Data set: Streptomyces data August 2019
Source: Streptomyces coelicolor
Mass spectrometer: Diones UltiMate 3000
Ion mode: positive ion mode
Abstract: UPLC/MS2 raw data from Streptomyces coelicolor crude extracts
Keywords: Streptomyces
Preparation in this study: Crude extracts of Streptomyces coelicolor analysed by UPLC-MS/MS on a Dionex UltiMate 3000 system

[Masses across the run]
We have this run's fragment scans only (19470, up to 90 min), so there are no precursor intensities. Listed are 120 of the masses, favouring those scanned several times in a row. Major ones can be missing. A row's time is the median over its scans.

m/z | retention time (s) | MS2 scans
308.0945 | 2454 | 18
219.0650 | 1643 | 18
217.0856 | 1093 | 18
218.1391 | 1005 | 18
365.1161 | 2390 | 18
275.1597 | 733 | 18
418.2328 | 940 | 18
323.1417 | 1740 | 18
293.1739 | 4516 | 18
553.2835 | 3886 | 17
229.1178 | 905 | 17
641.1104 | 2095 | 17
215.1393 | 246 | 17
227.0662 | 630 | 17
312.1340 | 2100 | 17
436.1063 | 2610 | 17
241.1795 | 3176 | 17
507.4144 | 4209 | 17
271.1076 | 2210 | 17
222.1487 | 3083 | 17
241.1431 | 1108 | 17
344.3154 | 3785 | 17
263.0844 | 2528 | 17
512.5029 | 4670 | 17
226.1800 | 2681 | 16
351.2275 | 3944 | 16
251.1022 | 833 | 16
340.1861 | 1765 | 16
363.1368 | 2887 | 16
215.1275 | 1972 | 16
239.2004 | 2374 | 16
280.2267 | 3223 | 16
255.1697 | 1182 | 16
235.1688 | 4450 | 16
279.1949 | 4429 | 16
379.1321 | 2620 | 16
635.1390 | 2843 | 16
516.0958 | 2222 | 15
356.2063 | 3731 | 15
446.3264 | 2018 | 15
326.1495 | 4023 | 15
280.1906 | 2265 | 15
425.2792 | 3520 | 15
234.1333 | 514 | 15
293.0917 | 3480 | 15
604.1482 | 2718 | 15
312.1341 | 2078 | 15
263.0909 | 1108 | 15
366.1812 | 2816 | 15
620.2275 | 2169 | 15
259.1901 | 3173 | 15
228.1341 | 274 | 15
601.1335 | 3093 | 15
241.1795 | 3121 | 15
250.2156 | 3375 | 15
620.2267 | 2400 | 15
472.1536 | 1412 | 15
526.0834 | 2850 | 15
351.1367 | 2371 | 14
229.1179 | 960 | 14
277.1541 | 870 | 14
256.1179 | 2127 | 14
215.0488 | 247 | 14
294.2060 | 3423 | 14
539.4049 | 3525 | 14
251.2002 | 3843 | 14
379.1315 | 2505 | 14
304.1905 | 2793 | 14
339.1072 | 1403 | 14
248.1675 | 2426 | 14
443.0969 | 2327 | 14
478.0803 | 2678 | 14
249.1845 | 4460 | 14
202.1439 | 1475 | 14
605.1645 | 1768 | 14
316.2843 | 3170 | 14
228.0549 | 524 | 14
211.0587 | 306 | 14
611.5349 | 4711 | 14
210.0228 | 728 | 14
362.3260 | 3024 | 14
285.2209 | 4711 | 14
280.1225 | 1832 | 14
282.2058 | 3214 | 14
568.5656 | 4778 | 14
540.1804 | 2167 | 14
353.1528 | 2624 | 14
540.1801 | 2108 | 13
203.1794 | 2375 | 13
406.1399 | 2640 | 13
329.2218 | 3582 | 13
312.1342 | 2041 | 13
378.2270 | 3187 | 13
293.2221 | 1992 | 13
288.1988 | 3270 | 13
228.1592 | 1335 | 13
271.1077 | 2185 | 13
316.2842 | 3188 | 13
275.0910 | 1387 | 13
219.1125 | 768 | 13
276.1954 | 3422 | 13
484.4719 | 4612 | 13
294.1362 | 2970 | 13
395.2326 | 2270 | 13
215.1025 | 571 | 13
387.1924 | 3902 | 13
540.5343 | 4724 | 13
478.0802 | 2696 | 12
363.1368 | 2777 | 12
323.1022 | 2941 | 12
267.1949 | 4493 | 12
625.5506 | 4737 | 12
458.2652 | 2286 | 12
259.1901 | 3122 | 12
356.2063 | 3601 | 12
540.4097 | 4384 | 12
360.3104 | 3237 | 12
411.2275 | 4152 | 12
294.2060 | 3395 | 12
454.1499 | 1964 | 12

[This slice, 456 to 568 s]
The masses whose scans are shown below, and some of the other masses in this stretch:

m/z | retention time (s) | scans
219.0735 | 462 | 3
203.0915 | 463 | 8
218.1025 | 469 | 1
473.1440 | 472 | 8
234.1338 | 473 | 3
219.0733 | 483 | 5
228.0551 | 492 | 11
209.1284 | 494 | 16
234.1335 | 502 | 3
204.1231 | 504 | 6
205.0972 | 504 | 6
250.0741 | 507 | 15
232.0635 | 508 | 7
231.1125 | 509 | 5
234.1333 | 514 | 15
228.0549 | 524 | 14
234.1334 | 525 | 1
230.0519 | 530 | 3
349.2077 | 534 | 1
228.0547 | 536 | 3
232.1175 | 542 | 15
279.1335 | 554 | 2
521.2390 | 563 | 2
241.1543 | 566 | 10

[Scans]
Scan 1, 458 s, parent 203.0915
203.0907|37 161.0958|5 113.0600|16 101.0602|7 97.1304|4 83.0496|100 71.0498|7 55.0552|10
Ion C9H15O5+, likely [M+H]+ of C9H14O5; structure open. Likely class: Carboxylic acids and derivatives.
Chance of each structure:
0.11 CC(=O)OCC12COC(C)(OC1)OC2 as [M+H]+
0.11 [3-(acetyloxymethyl)oxetan-3-yl]methyl acetate, CC(=O)OCC1(COC(C)=O)COC1 as [M+H]+
0.10 CC(=O)OCC(CO)(CO)COC(C)=O as [M+H-H2O]+
0.68 not listed
Assigned peaks:
203.0907 C9H15O5+ (precursor)
113.0600 C6H9O2+ (C3H6O3 lost)
101.0602 C5H9O2+
83.0496 C5H7O+
71.0498 C4H7O+

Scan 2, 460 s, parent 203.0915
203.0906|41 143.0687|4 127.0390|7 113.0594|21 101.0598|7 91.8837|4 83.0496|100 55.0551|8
Ion C9H15O5+, likely [M+H]+ of C9H14O5; structure open.
Chance of each structure:
0.11 CC(=O)OCC12COC(C)(OC1)OC2 as [M+H]+
0.11 [3-(acetyloxymethyl)oxetan-3-yl]methyl acetate, CC(=O)OCC1(COC(C)=O)COC1 as [M+H]+
0.10 CC(=O)OCC(CO)(CO)COC(C)=O as [M+H-H2O]+
0.68 not listed
Assigned peaks:
203.0906 C9H15O5+ (precursor)
127.0390 C6H7O3+ (C3H8O2 lost)
113.0594 C6H9O2+ (C3H6O3 lost)
101.0598 C5H9O2+
83.0496 C5H7O+
55.0551 C4H7+

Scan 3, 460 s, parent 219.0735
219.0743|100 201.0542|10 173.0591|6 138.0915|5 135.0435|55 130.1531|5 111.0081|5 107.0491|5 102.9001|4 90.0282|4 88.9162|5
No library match. No confident formula. Low-mass fragments fit 138.0915 C8H12NO+, 111.0081 C5H3O3+.

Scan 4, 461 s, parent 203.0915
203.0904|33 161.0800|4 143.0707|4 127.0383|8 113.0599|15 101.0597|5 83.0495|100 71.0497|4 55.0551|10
Ion C9H15O5+, likely [M+H]+ of C9H14O5; structure open. Likely class: Carboxylic acids and derivatives.
Chance of each structure:
0.11 CC(=O)OCC12COC(C)(OC1)OC2 as [M+H]+
0.11 [3-(acetyloxymethyl)oxetan-3-yl]methyl acetate, CC(=O)OCC1(COC(C)=O)COC1 as [M+H]+
0.10 CC(=O)OCC(CO)(CO)COC(C)=O as [M+H-H2O]+
0.68 not listed
Assigned peaks:
203.0904 C9H15O5+ (precursor)
161.0800 C7H13O4+ (C2H2O lost)
143.0707 C7H11O3+ (C2H4O2 lost)
127.0383 C6H7O3+ (C3H8O2 lost)
113.0599 C6H9O2+ (C3H6O3 lost)
101.0597 C5H9O2+
83.0495 C5H7O+
71.0497 C4H7O+
55.0551 C4H7+

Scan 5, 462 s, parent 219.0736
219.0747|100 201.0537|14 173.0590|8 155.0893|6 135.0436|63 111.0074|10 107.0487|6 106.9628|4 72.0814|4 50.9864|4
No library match. No confident formula. Low-mass fragments fit 111.0074 C5H3O3+, 72.0814 C4H10N+.

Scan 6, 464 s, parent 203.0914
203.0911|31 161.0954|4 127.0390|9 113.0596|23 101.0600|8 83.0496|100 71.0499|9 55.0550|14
Ion C9H15O5+, likely [M+H]+ of C9H14O5; structure open.
Chance of each structure:
0.11 CC(=O)OCC12COC(C)(OC1)OC2 as [M+H]+
0.11 [3-(acetyloxymethyl)oxetan-3-yl]methyl acetate, CC(=O)OCC1(COC(C)=O)COC1 as [M+H]+
0.10 CC(=O)OCC(CO)(CO)COC(C)=O as [M+H-H2O]+
0.68 not listed
Assigned peaks:
203.0911 C9H15O5+ (precursor)
127.0390 C6H7O3+ (C3H8O2 lost)
113.0596 C6H9O2+ (C3H6O3 lost)
101.0600 C5H9O2+
83.0496 C5H7O+
71.0499 C4H7O+
55.0550 C4H7+

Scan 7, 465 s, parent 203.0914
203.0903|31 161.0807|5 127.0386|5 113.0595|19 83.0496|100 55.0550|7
Ion C9H15O5+, likely [M+H]+ of C9H14O5; structure open.
Chance of each structure:
0.11 CC(=O)OCC12COC(C)(OC1)OC2 as [M+H]+
0.11 [3-(acetyloxymethyl)oxetan-3-yl]methyl acetate, CC(=O)OCC1(COC(C)=O)COC1 as [M+H]+
0.10 CC(=O)OCC(CO)(CO)COC(C)=O as [M+H-H2O]+
0.68 not listed
Assigned peaks:
203.0903 C9H15O5+ (precursor)
161.0807 C7H13O4+ (C2H2O lost)
127.0386 C6H7O3+ (C3H8O2 lost)
113.0595 C6H9O2+ (C3H6O3 lost)
83.0496 C5H7O+
55.0550 C4H7+

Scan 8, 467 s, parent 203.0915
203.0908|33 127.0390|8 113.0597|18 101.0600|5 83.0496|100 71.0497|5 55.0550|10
Ion C9H15O5+, likely [M+H]+ of C9H14O5; structure open. Likely class: Carboxylic acids and derivatives.
Chance of each structure:
0.11 CC(=O)OCC12COC(C)(OC1)OC2 as [M+H]+
0.11 [3-(acetyloxymethyl)oxetan-3-yl]methyl acetate, CC(=O)OCC1(COC(C)=O)COC1 as [M+H]+
0.10 CC(=O)OCC(CO)(CO)COC(C)=O as [M+H-H2O]+
0.68 not listed
Assigned peaks:
203.0908 C9H15O5+ (precursor)
127.0390 C6H7O3+ (C3H8O2 lost)
113.0597 C6H9O2+ (C3H6O3 lost)
101.0600 C5H9O2+
83.0496 C5H7O+
71.0497 C4H7O+
55.0550 C4H7+

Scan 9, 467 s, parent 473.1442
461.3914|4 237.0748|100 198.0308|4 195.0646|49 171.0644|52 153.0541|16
The ion at 237.0748 would be the monomer if this is a proton-bound dimer. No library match. Candidate ion formulas, none certain: C24H25O10+ 0.73. The first would be C24H24O10 as [M+H]+. Assuming C24H25O10+: assigned ions: 237.0748 C12H13O5+, 195.0646 C10H11O4+, 171.0644 C8H11O4+, 153.0541 C8H9O3+.

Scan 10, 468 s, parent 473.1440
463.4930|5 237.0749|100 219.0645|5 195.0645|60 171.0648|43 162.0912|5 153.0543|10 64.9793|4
The ion at 237.0749 would be the monomer if this is a proton-bound dimer. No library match. Candidate ion formulas, none certain: C21H27N2NaO7P+ 0.25.

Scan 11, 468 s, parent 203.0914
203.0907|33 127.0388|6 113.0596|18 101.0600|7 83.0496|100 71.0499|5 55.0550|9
Ion C9H15O5+, likely [M+H]+ of C9H14O5; structure open.
Chance of each structure:
0.11 CC(=O)OCC12COC(C)(OC1)OC2 as [M+H]+
0.11 [3-(acetyloxymethyl)oxetan-3-yl]methyl acetate, CC(=O)OCC1(COC(C)=O)COC1 as [M+H]+
0.10 CC(=O)OCC(CO)(CO)COC(C)=O as [M+H-H2O]+
0.68 not listed
Assigned peaks:
203.0907 C9H15O5+ (precursor)
127.0388 C6H7O3+ (C3H8O2 lost)
113.0596 C6H9O2+ (C3H6O3 lost)
101.0600 C5H9O2+
83.0496 C5H7O+
71.0499 C4H7O+
55.0550 C4H7+

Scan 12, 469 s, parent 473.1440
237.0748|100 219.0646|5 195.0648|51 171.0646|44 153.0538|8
The ion at 237.0748 would be the monomer if this is a proton-bound dimer. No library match. Candidate ion formulas, none certain: C24H25O10+ 0.46.

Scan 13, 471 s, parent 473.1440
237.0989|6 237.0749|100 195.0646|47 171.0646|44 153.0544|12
The ion at 237.0749 would be the monomer if this is a proton-bound dimer. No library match. Candidate ion formulas, none certain: C24H25O10+ 0.54. The first would be C24H24O10 as [M+H]+. Assuming C24H25O10+: fragments: 237.0749 C12H13O5+, 195.0646 C10H11O4+, 171.0646 C8H11O4+, 153.0544 C8H9O3+.

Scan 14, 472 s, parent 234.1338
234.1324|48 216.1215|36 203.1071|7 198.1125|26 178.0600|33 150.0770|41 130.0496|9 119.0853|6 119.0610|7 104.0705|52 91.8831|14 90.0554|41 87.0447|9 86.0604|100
[M+H]+ of C10H19NO5; best candidate, uncertain: Hopantenic acid, CC(C)(CO)C(O)C(=O)NCCCC(=O)O. Likely class: Carboxylic acids and derivatives.
Chance of each structure for C10H19NO5 [M+H]+:
0.66 Hopantenic acid, CC(C)(CO)C(O)C(=O)NCCCC(=O)O
0.34 not listed
Assigned peaks:
234.1324 C10H20NO5+ (precursor)
216.1215 C10H18NO4+ (H2O lost)
198.1125 C10H16NO3+ (2 H2O lost)
130.0496 C5H8NO3+
119.0853 C9H11+
104.0705 C4H10NO2+
90.0554 C3H8NO2+
87.0447 C4H7O2+
86.0604 C4H8NO+

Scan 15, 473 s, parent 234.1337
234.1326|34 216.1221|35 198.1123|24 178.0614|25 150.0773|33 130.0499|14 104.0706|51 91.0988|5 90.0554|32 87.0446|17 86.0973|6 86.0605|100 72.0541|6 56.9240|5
C10H19NO5, [M+H]+: Hopantenic acid or an isomer (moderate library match). CC(C)(CO)C(O)C(=O)NCCCC(=O)O.
Assigned peaks:
234.1326 C10H20NO5+ (precursor)
216.1221 C10H18NO4+ (H2O lost)
198.1123 C10H16NO3+ (2 H2O lost)
130.0499 C5H8NO3+
104.0706 C4H10NO2+
87.0446 C4H7O2+
86.0605 C4H8NO+

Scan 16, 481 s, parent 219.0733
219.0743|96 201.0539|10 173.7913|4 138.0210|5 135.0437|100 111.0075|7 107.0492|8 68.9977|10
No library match. No confident formula. Low-mass fragments fit 111.0075 C5H3O3+, 107.0492 C7H7O+.

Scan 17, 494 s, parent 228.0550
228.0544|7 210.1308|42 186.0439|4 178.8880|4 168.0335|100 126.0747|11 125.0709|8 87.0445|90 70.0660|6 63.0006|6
[M+H]+ of C8H15Cl2NO2; best candidate, uncertain: 2-[bis(2-chloroethyl)amino]ethyl acetate, CC(=O)OCCN(CCCl)CCCl.
Chance of each structure for C8H15Cl2NO2 [M+H]+:
0.68 2-[bis(2-chloroethyl)amino]ethyl acetate, CC(=O)OCCN(CCCl)CCCl
0.32 not listed
Assigned peaks:
228.0544 C8H16Cl2NO2+ (precursor)
186.0439 C6H14Cl2NO+ (C2H2O lost)
168.0335 C6H12Cl2N+ (C2H4O2 lost)
87.0445 C4H7O2+
70.0660 C4H8N+

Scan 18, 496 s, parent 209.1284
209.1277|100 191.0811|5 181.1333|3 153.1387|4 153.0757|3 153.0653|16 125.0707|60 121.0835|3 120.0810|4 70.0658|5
The ion is C11H17N2O2+.
Assigned peaks:
209.1277 C11H17N2O2+ (precursor)
181.1333 C10H17N2O+ (CO lost)
153.1387 C9H17N2+ (C2O2 lost)
153.0653 C7H9N2O2+ (C4H8 lost)
125.0707 C6H9N2O+ (C5H8O lost)
120.0810 C8H10N+ (C3H7NO2 lost)
70.0658 C4H8N+

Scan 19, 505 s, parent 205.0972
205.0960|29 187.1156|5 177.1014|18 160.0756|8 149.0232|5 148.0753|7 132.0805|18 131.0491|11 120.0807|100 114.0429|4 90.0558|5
Tentatively O=C1CNC(=O)C(Cc2ccccc2)N1 or a related isomer (C11H12N2O2, [M+H]+).
Assigned peaks:
205.0960 C11H13N2O2+ (precursor)
177.1014 C10H13N2O+ (CO lost)
160.0756 C10H10NO+ (CH3NO lost)
148.0753 C9H10NO+ (C2H3NO lost)
132.0805 C9H10N+ (C2H3NO2 lost)
131.0491 C9H7O+ (C2H6N2O lost)
120.0807 C8H10N+ (C3H3NO2 lost)
90.0558 C3H8NO2+

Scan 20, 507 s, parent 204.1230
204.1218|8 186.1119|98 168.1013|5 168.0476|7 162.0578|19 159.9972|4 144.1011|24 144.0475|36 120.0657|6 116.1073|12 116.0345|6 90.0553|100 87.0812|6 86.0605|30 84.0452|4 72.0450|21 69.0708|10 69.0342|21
The ion is C9H18NO4+.
Assigned peaks:
204.1218 C9H18NO4+ (precursor)
186.1119 C9H16NO3+ (H2O lost)
168.1013 C9H14NO2+ (2 H2O lost)
144.1011 C7H14NO2+ (C2H4O2 lost)
120.0657 C4H10NO3+ (C5H8O lost)
116.1073 C6H14NO+ (C3H4O3 lost)
116.0345 C4H6NO3+ (C5H12O lost)
90.0553 C3H8NO2+
87.0812 C5H11O+
86.0605 C4H8NO+
84.0452 C4H6NO+
72.0450 C3H6NO+
69.0342 C4H5O+

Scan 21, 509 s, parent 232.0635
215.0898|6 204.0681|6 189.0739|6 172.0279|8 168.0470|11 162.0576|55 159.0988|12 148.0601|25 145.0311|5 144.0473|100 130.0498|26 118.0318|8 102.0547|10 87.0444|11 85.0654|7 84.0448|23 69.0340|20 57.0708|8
The ion is C9H14NO4S+.
Assigned peaks:
204.0681 C8H14NO3S+ (CO lost)
168.0470 C8H10NOS+ (CH2O2 + H2O lost)
162.0576 C6H12NO2S+ (C3H2O2 lost)
148.0601 C5H10NO4+ (C4H4S lost)
145.0311 C6H9O2S+ (C3H5NO2 lost)
144.0473 C6H10NOS+ (C3H4O3 lost)
130.0498 C5H8NO3+
118.0318 C4H8NOS+
102.0547 C4H8NO2+
87.0444 C4H7O2+
85.0654 C5H9O+
84.0448 C4H6NO+
69.0340 C4H5O+
57.0708 C4H9+

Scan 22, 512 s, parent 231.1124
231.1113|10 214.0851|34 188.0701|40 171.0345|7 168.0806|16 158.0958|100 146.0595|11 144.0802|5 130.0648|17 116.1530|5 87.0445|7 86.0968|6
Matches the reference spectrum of Tetrahydroharman-3-carboxylic acid. Formula C13H14N2O2, ion [M+H]+, structure CC1NC(C(=O)O)Cc2c1[nH]c1ccccc21.
Assigned peaks:
231.1113 C13H15N2O2+ (precursor)
214.0851 C13H12NO2+ (NH3 lost)
188.0701 C11H10NO2+ (C2H5N lost)
168.0806 C12H10N+ (CH5NO2 lost)
158.0958 C11H12N+ (C2H3NO2 lost)
146.0595 C9H8NO+ (C4H7NO lost)
144.0802 C10H10N+ (C3H5NO2 lost)
130.0648 C9H8N+ indolylmethyl (quinolinium)

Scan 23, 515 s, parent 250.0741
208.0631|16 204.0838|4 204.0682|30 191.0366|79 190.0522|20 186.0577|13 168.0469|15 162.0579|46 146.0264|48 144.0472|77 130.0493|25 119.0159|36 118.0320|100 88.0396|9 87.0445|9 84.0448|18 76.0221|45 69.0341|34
Ion C9H16NO5S+, likely [M+H]+ of C9H15NO5S; structure open.
Chance of each structure for C9H15NO5S [M+H]+:
0.35 CC(=O)NC(CSCC(C)C(=O)O)C(=O)O
0.26 3-[(2R)-2-acetamido-2-carboxyethyl]sulfanylbutanoic acid, CC(=O)NC(CSC(C)CC(=O)O)C(=O)O
0.39 not listed
Assigned peaks:
208.0631 C7H14NO4S+ (C2H2O lost)
204.0682 C8H14NO3S+ (CH2O2 lost)
191.0366 C7H11O4S+ (C2H5NO lost)
190.0522 C7H12NO3S+ (C2H4O2 lost)
186.0577 C8H12NO2S+ (CH2O2 + H2O lost)
168.0469 C8H10NOS+
162.0579 C6H12NO2S+ (C3H4O3 lost)
146.0264 C5H8NO2S+
144.0472 C6H10NOS+
130.0493 C5H8NO3+
119.0159 C4H7O2S+
118.0320 C4H8NOS+
88.0396 C3H6NO2+
87.0445 C4H7O2+
84.0448 C4H6NO+
76.0221 C2H6NS+
69.0341 C4H5O+

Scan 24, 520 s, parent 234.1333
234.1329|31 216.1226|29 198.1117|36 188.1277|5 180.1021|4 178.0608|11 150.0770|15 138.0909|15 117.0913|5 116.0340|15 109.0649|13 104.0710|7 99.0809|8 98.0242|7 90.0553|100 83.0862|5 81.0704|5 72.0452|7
Ion C10H20NO5+, likely [M+H]+ of C10H19NO5; structure open.
Chance of each structure for C10H19NO5 [M+H]+:
0.20 CC(O)C(C)(C)C(O)C(=O)NCCC(=O)O
0.10 CCC(C)(CO)C(O)C(=O)NCCC(=O)O (in silico)
0.03 CC(C)(CCO)C(O)C(=O)NCCC(=O)O
0.67 not listed
Assigned peaks:
234.1329 C10H20NO5+ (precursor)
216.1226 C10H18NO4+ (H2O lost)
198.1117 C10H16NO3+ (2 H2O lost)
188.1277 C9H18NO3+ (CH2O2 lost)
180.1021 C10H14NO2+ (3 H2O lost)
138.0909 C8H12NO+
117.0913 C6H13O2+
116.0340 C4H6NO3+
109.0649 C7H9O+
104.0710 C4H10NO2+
99.0809 C6H11O+
98.0242 C4H4NO2+
90.0553 C3H8NO2+
83.0862 C6H11+
81.0704 C6H9+
72.0452 C3H6NO+

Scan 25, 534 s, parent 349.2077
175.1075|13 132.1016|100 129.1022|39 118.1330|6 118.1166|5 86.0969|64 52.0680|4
The ion is C14H29N4O6+.
Assigned peaks:
175.1075 C7H15N2O3+
132.1016 C6H14NO2+
129.1022 C6H13N2O+
118.1330 C5H16N3+
86.0969 C5H12N+

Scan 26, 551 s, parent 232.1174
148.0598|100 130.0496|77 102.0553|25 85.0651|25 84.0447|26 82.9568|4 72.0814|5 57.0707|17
Ion C10H18NO5+, likely [M+H]+ of C10H17NO5; structure open.
Chance of each structure for C10H17NO5 [M+H]+:
0.32 CC(C)CC(=O)NC(CCC(=O)O)C(=O)O
0.03 Glu-C5:0, CCCCC(=O)NC(CCC(=O)O)C(=O)O (in silico)
0.65 not listed
Assigned peaks:
148.0598 C5H10NO4+ (C5H8O lost)
130.0496 C5H8NO3+
102.0553 C4H8NO2+
85.0651 C5H9O+
84.0447 C4H6NO+
72.0814 C4H10N+
57.0707 C4H9+

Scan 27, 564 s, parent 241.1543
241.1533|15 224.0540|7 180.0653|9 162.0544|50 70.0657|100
Ion C12H21N2O3+, likely [M+H]+ of C12H20N2O3; structure open.
Chance of each structure for C12H20N2O3 [M+H]+:
0.18 O=C(NC1(C(=O)O)CCCCC1)C1CCCN1
0.04 O=C(O)C1CCC(NC(=O)C2CCCN2)CC1
0.03 1-(cyclohexylcarbamoyl)pyrrolidine-2-carboxylic acid, O=C(O)C1CCCN1C(=O)NC1CCCCC1
0.75 not listed
Assigned peaks:
241.1533 C12H21N2O3+ (precursor)
70.0657 C4H8N+

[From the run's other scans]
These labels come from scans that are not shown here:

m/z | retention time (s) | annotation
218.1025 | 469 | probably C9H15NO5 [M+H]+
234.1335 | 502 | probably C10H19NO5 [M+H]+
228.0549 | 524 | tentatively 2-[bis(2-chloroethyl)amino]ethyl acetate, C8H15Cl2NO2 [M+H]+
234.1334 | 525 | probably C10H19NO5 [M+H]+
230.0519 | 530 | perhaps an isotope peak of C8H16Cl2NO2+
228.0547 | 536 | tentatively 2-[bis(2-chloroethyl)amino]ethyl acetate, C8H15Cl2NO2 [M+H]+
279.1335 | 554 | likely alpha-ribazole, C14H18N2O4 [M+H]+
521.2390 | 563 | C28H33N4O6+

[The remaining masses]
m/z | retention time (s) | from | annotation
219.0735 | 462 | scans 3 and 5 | unknown
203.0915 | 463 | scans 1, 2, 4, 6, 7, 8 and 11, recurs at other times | probably C9H14O5 [M+H]+ (perhaps background, or a peak's tail)
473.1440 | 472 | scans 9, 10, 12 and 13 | unknown
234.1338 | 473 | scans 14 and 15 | tentatively Hopantenic acid, C10H19NO5 [M+H]+
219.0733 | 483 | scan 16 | unknown
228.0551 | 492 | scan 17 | tentatively 2-[bis(2-chloroethyl)amino]ethyl acetate, C8H15Cl2NO2 [M+H]+
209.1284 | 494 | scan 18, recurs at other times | C11H17N2O2+ (perhaps background, or a peak's tail)
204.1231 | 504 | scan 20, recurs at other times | C9H18NO4+ (perhaps background, or a peak's tail)
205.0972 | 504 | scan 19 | tentatively O=C1CNC(=O)C(Cc2ccccc2)N1 or an isomer, C11H12N2O2 [M+H]+
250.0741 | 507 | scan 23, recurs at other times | probably C9H15NO5S [M+H]+ (perhaps background, or a peak's tail)
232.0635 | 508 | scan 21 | C9H14NO4S+
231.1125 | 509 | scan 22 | putatively Tetrahydroharman-3-carboxylic acid, C13H14N2O2 [M+H]+
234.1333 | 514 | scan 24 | probably C10H19NO5 [M+H]+
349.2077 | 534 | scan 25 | C14H29N4O6+
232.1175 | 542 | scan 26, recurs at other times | probably C10H17NO5 [M+H]+ (perhaps background, or a peak's tail)
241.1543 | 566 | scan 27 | probably C12H20N2O3 [M+H]+